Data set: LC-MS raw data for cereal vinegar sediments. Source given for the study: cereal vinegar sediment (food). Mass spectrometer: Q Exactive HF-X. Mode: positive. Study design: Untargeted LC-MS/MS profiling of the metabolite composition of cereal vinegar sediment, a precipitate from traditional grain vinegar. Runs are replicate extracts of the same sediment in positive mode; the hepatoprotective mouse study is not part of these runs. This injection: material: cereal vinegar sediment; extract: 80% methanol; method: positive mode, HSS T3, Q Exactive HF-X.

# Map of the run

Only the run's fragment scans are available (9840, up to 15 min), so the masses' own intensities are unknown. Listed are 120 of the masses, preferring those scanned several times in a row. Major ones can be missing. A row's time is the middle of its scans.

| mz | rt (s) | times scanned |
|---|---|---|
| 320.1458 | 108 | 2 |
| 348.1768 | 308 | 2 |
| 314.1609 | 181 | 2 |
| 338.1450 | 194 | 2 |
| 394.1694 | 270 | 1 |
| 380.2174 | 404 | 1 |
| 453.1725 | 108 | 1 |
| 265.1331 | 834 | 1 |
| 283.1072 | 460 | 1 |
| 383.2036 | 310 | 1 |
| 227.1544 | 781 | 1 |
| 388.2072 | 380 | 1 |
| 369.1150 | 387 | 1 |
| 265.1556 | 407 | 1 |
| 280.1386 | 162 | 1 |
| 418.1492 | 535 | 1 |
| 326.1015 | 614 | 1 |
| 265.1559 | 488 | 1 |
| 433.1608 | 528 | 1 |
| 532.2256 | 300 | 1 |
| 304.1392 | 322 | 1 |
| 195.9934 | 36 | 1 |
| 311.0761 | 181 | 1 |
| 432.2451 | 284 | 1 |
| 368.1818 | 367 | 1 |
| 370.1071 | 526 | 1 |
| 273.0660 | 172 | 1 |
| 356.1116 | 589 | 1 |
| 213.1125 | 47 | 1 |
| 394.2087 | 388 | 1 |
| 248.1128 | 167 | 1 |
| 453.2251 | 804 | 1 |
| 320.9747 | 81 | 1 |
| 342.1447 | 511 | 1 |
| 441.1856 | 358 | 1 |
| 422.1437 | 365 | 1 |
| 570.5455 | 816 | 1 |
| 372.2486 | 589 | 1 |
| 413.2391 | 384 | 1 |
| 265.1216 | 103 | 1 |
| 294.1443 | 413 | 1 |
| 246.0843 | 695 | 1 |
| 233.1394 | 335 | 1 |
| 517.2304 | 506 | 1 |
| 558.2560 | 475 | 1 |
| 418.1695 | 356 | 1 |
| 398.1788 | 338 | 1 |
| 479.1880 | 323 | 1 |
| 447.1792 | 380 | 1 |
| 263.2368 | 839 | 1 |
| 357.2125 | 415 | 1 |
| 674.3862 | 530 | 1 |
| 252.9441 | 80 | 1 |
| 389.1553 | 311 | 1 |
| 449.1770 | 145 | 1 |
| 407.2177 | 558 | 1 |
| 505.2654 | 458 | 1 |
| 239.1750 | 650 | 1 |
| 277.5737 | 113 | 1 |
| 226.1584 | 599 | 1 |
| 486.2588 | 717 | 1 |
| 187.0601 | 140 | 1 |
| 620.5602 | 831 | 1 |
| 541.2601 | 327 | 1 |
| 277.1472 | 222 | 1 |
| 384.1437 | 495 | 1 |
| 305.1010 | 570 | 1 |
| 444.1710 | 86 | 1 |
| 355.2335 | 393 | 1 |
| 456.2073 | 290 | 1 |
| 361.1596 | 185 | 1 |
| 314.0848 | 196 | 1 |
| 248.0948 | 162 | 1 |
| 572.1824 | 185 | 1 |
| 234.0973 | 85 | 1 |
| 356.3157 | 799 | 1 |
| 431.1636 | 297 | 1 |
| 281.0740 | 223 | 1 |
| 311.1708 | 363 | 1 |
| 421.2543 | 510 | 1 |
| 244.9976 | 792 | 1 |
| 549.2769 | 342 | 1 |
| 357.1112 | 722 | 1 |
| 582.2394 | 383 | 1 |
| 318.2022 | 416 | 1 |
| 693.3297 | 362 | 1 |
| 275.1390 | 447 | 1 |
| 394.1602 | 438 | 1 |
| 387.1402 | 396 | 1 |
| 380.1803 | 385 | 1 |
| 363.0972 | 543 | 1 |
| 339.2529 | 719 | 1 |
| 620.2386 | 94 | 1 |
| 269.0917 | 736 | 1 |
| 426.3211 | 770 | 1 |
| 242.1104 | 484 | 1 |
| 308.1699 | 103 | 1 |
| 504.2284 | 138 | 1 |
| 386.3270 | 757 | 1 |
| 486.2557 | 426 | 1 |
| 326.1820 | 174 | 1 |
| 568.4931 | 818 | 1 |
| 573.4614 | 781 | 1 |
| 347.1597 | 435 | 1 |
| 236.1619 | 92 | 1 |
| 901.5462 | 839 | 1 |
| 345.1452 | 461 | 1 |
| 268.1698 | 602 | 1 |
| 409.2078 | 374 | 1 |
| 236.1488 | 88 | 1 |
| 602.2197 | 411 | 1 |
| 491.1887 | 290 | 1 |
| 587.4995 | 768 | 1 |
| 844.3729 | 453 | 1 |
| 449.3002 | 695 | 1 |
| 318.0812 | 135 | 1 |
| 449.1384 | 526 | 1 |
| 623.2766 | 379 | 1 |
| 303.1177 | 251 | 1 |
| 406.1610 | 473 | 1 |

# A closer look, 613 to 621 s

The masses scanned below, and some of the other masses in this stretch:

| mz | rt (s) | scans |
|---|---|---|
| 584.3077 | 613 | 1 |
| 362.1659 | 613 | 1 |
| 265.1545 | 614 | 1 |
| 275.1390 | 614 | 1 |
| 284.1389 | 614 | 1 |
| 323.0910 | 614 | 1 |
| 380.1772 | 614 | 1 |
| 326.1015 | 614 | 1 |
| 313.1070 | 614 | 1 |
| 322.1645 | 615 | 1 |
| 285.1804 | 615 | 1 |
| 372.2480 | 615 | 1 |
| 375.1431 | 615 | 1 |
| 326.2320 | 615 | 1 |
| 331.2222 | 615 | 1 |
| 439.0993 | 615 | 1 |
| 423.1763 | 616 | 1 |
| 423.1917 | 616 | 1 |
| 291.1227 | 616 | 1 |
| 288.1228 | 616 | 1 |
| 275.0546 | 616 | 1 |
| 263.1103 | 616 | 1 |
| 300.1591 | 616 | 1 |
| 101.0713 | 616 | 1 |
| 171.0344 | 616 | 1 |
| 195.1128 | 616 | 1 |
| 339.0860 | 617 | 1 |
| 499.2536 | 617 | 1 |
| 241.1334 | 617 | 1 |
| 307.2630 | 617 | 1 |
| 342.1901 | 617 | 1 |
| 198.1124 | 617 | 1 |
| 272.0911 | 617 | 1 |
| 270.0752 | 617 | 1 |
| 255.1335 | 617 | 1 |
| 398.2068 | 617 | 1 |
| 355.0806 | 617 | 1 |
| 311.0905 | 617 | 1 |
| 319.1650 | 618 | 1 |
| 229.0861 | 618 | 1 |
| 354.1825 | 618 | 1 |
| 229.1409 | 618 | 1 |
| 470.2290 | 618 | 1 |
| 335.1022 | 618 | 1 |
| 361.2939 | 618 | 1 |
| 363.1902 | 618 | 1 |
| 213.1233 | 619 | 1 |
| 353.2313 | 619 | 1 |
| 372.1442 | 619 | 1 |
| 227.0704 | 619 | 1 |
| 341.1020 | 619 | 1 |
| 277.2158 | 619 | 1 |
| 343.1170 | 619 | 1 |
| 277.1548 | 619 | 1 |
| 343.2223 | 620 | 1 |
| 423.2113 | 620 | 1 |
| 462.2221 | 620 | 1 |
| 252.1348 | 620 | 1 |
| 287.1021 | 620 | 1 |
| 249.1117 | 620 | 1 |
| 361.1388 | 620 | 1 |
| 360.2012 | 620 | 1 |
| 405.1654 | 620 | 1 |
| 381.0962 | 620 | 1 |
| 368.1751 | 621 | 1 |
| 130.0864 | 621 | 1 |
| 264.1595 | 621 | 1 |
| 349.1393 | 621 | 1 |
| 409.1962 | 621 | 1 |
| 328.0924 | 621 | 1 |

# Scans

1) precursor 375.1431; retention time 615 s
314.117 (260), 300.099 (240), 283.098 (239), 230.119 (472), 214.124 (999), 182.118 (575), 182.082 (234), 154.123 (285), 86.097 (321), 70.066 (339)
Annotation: Low-mass fragments fit 86.097 C5H12N+, 70.066 C4H8N+. Commonly read as 86.097 (leucine or isoleucine immonium), 70.066 (proline immonium), though other structures fit. Formula: undetermined. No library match.

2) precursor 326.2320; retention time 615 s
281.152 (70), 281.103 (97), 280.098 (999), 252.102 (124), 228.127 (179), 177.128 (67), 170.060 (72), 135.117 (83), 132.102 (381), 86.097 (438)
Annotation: Best ion formula, uncertain: C18H32NO4+. Some main peaks are unassigned, so the spectrum may be mixed.

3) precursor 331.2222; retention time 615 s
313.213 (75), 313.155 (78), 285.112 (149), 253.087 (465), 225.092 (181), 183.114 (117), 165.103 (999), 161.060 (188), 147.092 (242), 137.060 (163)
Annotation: Low-mass fragments fit 147.092 C9H11N2+. Formula: undetermined. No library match.

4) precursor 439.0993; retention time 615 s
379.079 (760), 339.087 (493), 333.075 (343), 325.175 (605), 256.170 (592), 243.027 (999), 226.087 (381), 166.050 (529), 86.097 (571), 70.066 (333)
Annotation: Precursor loses C2H4O2 to 379.079. Low-mass fragments fit 166.050 C8H8NO3+, 86.097 C5H12N+, 70.066 C4H8N+. Commonly read as 86.097 (leucine or isoleucine immonium), 70.066 (proline immonium), though other structures fit. Formula: undetermined. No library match.

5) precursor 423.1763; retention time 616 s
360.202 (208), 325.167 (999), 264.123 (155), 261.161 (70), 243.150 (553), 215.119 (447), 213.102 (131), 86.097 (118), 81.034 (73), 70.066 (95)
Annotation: Low-mass fragments fit 86.097 C5H12N+, 81.034 C5H5O+, 70.066 C4H8N+. Formula: undetermined. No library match.

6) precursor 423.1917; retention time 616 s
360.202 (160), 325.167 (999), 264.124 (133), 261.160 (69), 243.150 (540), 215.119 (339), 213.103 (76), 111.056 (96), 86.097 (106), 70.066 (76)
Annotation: Low-mass fragments fit 111.056 C5H7N2O+, 86.097 C5H12N+, 70.066 C4H8N+. Formula: undetermined. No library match.

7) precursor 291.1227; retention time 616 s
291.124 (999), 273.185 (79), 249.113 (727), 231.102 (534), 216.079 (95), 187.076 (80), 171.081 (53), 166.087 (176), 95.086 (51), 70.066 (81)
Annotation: Precursor loses C2H2O to 249.113, C2H4O2 to 231.102. Low-mass fragments fit 95.086 C7H11+, 70.066 C4H8N+. Formula: undetermined. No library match.

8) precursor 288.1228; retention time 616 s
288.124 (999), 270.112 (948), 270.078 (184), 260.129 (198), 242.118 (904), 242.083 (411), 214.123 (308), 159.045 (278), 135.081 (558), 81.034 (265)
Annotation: Precursor loses CO to 260.129, CH2O2 to 242.118, C2H6O to 242.083, C2H2O3 to 214.123. The ion is C16H18NO4+.

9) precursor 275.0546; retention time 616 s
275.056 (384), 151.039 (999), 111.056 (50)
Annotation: Best ion formula, uncertain: C14H11O6+.

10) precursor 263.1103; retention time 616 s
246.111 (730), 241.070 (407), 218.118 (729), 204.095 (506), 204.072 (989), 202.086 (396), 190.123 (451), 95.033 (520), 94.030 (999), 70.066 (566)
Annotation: Low-mass fragments fit 94.030 C5H4NO+, 70.066 C4H8N+. Commonly read as 70.066 (proline immonium), though other structures fit. Formula: undetermined. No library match.

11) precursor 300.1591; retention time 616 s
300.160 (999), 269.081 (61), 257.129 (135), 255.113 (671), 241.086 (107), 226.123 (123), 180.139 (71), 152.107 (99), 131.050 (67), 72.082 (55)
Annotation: Precursor loses C3H9N to 241.086. Low-mass fragments fit 152.107 C9H14NO+, 72.082 C4H10N+. Formula: undetermined. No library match.

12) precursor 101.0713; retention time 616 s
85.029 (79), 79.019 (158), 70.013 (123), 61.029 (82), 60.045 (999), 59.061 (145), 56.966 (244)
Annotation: Precursor loses C2H2O to 59.061. Best ion formula, uncertain: C4H9N2O+. This spectrum alone may not be enough to confirm it.

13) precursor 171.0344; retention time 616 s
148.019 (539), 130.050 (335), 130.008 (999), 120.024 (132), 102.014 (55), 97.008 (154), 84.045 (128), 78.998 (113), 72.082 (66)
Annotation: Low-mass fragments fit 84.045 C4H6NO+. Formula: undetermined. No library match.

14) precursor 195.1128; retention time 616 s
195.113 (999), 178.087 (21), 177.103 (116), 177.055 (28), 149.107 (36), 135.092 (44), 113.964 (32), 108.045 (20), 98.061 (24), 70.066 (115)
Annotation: The ion is C10H15N2O2+. May be an in-source fragment.

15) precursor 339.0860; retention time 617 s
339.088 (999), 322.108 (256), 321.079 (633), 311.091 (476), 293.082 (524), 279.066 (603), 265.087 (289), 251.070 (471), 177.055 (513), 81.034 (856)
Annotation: Precursor loses CH2O2 to 293.082, C2H4O2 to 279.066, C2H2O3 to 265.087. Low-mass fragments fit 81.034 C5H5O+. Formula: undetermined. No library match.

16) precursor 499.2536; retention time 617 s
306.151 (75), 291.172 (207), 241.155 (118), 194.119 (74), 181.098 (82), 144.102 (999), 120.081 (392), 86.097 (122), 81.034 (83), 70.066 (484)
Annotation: Likely formula C26H34N4O6 ([M+H]+, ion C26H35N4O6+).
Chance of each structure for C26H34N4O6 [M+H]+:
- CCOC(=O)C1CCCN1C(=O)C(Cc1ccccc1)NC(=O)C1CCCN1C(=O)C1CCC(=O)N1 (in silico): 13%
- something else: 87%

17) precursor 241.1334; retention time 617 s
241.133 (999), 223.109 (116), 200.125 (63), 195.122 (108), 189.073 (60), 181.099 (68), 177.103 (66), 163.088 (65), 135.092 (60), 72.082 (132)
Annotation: Precursor loses C6H6 to 163.088. Low-mass fragments fit 135.092 C8H11N2+, 72.082 C4H10N+. Formula: undetermined. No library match.

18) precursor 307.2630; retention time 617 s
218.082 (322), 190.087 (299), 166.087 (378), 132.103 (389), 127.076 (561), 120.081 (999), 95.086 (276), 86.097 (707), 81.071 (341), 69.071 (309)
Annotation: Low-mass fragments fit 127.076 C7H11O2+, 95.086 C7H11+, 86.097 C5H12N+. Commonly read as 86.097 (leucine or isoleucine immonium), though other structures fit. Formula: undetermined. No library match.

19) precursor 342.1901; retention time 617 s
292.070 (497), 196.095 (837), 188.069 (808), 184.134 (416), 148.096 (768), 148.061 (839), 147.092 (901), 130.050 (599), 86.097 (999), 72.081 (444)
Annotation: Likely formula C17H27NO6 ([M+H]+, ion C17H28NO6+).

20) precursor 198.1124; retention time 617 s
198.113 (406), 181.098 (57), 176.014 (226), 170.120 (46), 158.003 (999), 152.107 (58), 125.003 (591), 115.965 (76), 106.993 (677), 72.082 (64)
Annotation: Best ion formula, uncertain: C10H16NO3+. This spectrum alone may not be enough to confirm it. Some main peaks are unassigned, so the spectrum may be mixed.

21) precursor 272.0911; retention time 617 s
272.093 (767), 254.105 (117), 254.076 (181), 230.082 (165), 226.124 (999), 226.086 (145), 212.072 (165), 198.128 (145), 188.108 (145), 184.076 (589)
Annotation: Precursor loses C2H2O to 230.082, CH2O2 to 226.086, C2H4O2 to 212.072. Formula: undetermined. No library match.

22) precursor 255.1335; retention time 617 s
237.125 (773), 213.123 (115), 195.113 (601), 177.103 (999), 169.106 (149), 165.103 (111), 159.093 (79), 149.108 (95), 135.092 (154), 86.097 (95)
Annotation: Likely formula C12H18N2O4 ([M+H]+, ion C12H19N2O4+).

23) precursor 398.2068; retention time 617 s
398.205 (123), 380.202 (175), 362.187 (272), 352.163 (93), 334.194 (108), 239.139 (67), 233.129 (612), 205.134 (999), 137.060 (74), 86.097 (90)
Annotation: Precursor loses 2 H2O to 362.187. Likely formula C22H27N3O4 ([M+H]+, ion C22H28N3O4+).

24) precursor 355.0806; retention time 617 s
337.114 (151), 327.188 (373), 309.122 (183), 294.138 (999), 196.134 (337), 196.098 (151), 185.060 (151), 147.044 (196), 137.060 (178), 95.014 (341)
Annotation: Low-mass fragments fit 95.014 C5H3O2+. Formula: undetermined. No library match.

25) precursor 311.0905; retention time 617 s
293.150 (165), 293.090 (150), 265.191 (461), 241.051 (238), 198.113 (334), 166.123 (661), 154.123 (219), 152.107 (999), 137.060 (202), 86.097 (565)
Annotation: Low-mass fragments fit 166.123 C10H16NO+, 154.123 C9H16NO+, 152.107 C9H14NO+, 137.060 C8H9O2+, 86.097 C5H12N+. Commonly read as 86.097 (leucine or isoleucine immonium), though other structures fit. Formula candidates: C13H16ClN4O3+, score 0.33; C10H19N2O7S+, score 0.23. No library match.

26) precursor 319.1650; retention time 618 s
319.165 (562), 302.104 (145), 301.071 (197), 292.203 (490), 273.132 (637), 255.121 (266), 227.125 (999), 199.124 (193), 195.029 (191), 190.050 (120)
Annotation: Best ion formula, uncertain: C17H23N2O4+. This scan alone may not settle the call. Some main peaks are unassigned, so the spectrum may be mixed.

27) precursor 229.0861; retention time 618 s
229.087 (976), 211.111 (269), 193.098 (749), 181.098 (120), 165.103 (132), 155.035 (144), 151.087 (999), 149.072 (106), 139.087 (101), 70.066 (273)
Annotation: Low-mass fragments fit 165.103 C9H13N2O+, 151.087 C8H11N2O+, 139.087 C7H11N2O+, 70.066 C4H8N+. Commonly read as 70.066 (proline immonium), though other structures fit. Formula: undetermined. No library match.

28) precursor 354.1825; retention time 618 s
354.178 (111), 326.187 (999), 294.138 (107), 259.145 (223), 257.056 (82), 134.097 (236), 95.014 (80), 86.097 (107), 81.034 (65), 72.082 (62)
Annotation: Low-mass fragments fit 134.097 C9H12N+, 95.014 C5H3O2+, 86.097 C5H12N+, 81.034 C5H5O+, 72.082 C4H10N+. Formula: undetermined. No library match.

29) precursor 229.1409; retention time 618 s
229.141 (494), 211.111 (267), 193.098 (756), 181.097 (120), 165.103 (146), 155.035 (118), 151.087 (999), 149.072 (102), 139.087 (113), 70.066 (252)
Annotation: Formula: undetermined. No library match.

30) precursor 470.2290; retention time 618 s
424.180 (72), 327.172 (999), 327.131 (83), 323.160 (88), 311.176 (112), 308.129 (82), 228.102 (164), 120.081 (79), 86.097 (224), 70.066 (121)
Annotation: Low-mass fragments fit 120.081 C8H10N+, 70.066 C4H8N+. Formula: undetermined. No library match.

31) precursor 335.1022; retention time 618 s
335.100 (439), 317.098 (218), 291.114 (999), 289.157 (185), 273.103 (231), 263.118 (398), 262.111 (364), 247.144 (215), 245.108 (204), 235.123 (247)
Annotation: Reads as metal adduct ion.

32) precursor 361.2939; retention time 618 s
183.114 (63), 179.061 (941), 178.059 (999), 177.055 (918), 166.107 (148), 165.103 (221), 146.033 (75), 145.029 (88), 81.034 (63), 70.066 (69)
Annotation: Low-mass fragments fit 81.034 C5H5O+, 70.066 C4H8N+. Formula: undetermined. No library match.

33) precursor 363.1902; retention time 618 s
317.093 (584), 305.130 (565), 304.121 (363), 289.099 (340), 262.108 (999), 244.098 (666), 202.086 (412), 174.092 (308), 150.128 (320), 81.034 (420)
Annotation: Low-mass fragments fit 150.128 C10H16N+, 81.034 C5H5O+. Formula: undetermined. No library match.

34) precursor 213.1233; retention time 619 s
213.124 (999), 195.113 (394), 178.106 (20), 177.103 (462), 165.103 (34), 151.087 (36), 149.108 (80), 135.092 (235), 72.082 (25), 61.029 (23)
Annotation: Likely formula C10H16N2O3 ([M+H]+, ion C10H17N2O3+). Class: Diazines.
Chance of each structure for C10H16N2O3 [M+H]+:
- Cc1cnc(C)c(CC(O)C(O)CO)n1 (in silico): 8%
- 4-(5,6-dimethylpyrazin-2-yl)butane-1,2,3-triol, Cc1ncc(CC(O)C(O)CO)nc1C: 7%
- Cc1cnc(CC(O)C(O)CO)c(C)n1 (in silico): 4%
- something else: 81%

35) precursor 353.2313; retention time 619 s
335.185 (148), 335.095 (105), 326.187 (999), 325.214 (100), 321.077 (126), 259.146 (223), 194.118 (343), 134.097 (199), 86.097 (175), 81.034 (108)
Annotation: Low-mass fragments fit 134.097 C9H12N+, 86.097 C5H12N+, 81.034 C5H5O+. Commonly read as 86.097 (leucine or isoleucine immonium), though other structures fit. Formula: undetermined. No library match.

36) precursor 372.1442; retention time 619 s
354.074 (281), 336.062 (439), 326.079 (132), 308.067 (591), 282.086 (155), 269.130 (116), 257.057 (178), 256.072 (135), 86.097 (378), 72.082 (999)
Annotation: Best ion formula, uncertain: C20H22NO6+.

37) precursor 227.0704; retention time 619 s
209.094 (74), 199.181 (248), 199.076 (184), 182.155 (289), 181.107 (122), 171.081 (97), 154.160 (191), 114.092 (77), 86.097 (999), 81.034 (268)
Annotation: Precursor loses CO to 199.076. Low-mass fragments fit 86.097 C5H12N+, 81.034 C5H5O+. Commonly read as 86.097 (leucine or isoleucine immonium), though other structures fit. Formula: undetermined. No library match.

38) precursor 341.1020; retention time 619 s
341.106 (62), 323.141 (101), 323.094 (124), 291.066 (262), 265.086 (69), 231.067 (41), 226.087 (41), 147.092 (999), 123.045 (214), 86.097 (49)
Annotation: Precursor loses H2O to 323.094. Low-mass fragments fit 147.092 C9H11N2+, 123.045 C7H7O2+. Formula: undetermined. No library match.

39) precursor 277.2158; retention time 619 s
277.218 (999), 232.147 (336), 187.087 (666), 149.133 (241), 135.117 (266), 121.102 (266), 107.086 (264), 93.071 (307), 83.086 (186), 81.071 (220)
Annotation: Low-mass fragments fit 135.117 C10H15+, 121.102 C9H13+, 107.086 C8H11+, 93.071 C7H9+, 81.071 C6H9+. Formula: undetermined. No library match.

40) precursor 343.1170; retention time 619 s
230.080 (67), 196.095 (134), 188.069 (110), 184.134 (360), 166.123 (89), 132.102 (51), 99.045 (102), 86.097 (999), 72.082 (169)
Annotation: Low-mass fragments fit 166.123 C10H16NO+, 132.102 C6H14NO2+, 99.045 C5H7O2+, 86.097 C5H12N+, 72.082 C4H10N+. Commonly read as 86.097 (leucine or isoleucine immonium), though other structures fit. Formula: undetermined. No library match.

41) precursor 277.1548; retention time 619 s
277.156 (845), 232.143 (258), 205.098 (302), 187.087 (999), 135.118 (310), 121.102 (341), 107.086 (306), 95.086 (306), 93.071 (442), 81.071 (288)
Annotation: Best ion formula, uncertain: C15H21N2O3+.

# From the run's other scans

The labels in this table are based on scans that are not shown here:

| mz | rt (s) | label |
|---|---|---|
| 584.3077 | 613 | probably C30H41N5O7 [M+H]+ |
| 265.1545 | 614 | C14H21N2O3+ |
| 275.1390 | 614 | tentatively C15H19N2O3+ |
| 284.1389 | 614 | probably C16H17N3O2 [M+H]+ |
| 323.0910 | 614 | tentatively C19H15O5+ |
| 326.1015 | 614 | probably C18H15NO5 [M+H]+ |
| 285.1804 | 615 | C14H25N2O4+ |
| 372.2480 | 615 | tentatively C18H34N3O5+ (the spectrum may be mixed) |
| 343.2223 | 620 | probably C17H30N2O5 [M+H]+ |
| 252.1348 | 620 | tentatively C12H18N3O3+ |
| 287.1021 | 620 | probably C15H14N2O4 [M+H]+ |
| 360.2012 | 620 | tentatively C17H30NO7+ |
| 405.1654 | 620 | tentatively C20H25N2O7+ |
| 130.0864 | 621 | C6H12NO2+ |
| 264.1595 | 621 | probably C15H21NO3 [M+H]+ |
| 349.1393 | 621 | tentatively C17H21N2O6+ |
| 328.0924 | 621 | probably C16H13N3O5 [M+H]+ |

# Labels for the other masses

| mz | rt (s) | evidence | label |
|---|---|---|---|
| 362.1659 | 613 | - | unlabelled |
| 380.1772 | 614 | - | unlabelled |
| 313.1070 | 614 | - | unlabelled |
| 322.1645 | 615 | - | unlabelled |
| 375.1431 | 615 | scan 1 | unlabelled |
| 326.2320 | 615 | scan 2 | tentatively C18H32NO4+ (the spectrum may be mixed) |
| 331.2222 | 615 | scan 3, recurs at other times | unlabelled (perhaps background, or a peak's tail) |
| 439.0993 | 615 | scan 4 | unlabelled |
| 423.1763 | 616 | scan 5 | unlabelled |
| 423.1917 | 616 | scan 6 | unlabelled |
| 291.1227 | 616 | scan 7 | unlabelled |
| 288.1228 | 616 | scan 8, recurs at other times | C16H18NO4+ (perhaps background, or a peak's tail) |
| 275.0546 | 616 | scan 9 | tentatively C14H11O6+ |
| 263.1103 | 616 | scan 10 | unlabelled |
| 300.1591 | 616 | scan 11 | unlabelled |
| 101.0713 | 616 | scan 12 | tentatively C4H9N2O+ |
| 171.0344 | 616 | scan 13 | unlabelled |
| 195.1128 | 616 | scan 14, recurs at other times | C10H15N2O2+ (perhaps background, or a peak's tail) |
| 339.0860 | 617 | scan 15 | unlabelled |
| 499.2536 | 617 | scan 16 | probably C26H34N4O6 [M+H]+ |
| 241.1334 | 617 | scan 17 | unlabelled |
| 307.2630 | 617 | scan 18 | unlabelled |
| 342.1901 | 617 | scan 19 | probably C17H27NO6 [M+H]+ |
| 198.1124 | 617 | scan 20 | tentatively C10H16NO3+ (the spectrum may be mixed) |
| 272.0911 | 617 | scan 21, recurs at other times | unlabelled (perhaps background, or a peak's tail) |
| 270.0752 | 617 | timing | probably [M+H-NH3]+ of the molecule that gives 287.1021 (C15H14N2O4) |
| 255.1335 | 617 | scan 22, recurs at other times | probably C12H18N2O4 [M+H]+ (perhaps background, or a peak's tail) |
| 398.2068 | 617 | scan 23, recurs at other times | probably C22H27N3O4 [M+H]+ (perhaps background, or a peak's tail) |
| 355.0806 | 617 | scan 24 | unlabelled |
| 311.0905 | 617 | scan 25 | unlabelled |
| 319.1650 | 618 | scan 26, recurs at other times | tentatively C17H23N2O4+ (the spectrum may be mixed) (perhaps background, or a peak's tail) |
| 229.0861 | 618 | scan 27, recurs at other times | unlabelled (perhaps background, or a peak's tail) |
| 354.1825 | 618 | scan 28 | unlabelled |
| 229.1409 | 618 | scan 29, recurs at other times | unlabelled (perhaps background, or a peak's tail) |
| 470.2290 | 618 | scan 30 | unlabelled |
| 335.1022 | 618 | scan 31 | probably a metal adduct ion |
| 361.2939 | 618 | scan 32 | unlabelled |
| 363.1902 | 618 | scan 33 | unlabelled |
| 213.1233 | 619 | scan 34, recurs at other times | probably C10H16N2O3 [M+H]+ (perhaps background, or a peak's tail) |
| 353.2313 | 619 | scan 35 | unlabelled |
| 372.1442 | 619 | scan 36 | tentatively C20H22NO6+ |
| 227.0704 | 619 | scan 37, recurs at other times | unlabelled (perhaps background, or a peak's tail) |
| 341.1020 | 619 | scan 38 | unlabelled |
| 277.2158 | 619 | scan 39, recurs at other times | unlabelled (perhaps background, or a peak's tail) |
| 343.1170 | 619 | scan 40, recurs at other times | unlabelled (perhaps background, or a peak's tail) |
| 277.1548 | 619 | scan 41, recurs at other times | tentatively C15H21N2O3+ (perhaps background, or a peak's tail) |
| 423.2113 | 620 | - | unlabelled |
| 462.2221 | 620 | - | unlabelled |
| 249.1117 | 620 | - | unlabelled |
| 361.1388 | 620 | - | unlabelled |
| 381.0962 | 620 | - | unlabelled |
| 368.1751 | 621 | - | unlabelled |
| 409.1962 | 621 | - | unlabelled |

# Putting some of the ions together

- At 620 s, 2 masses probably come from one molecule, C15H14N2O4: 287.1021 [M+H]+ and 270.0752 [M+H-NH3]+.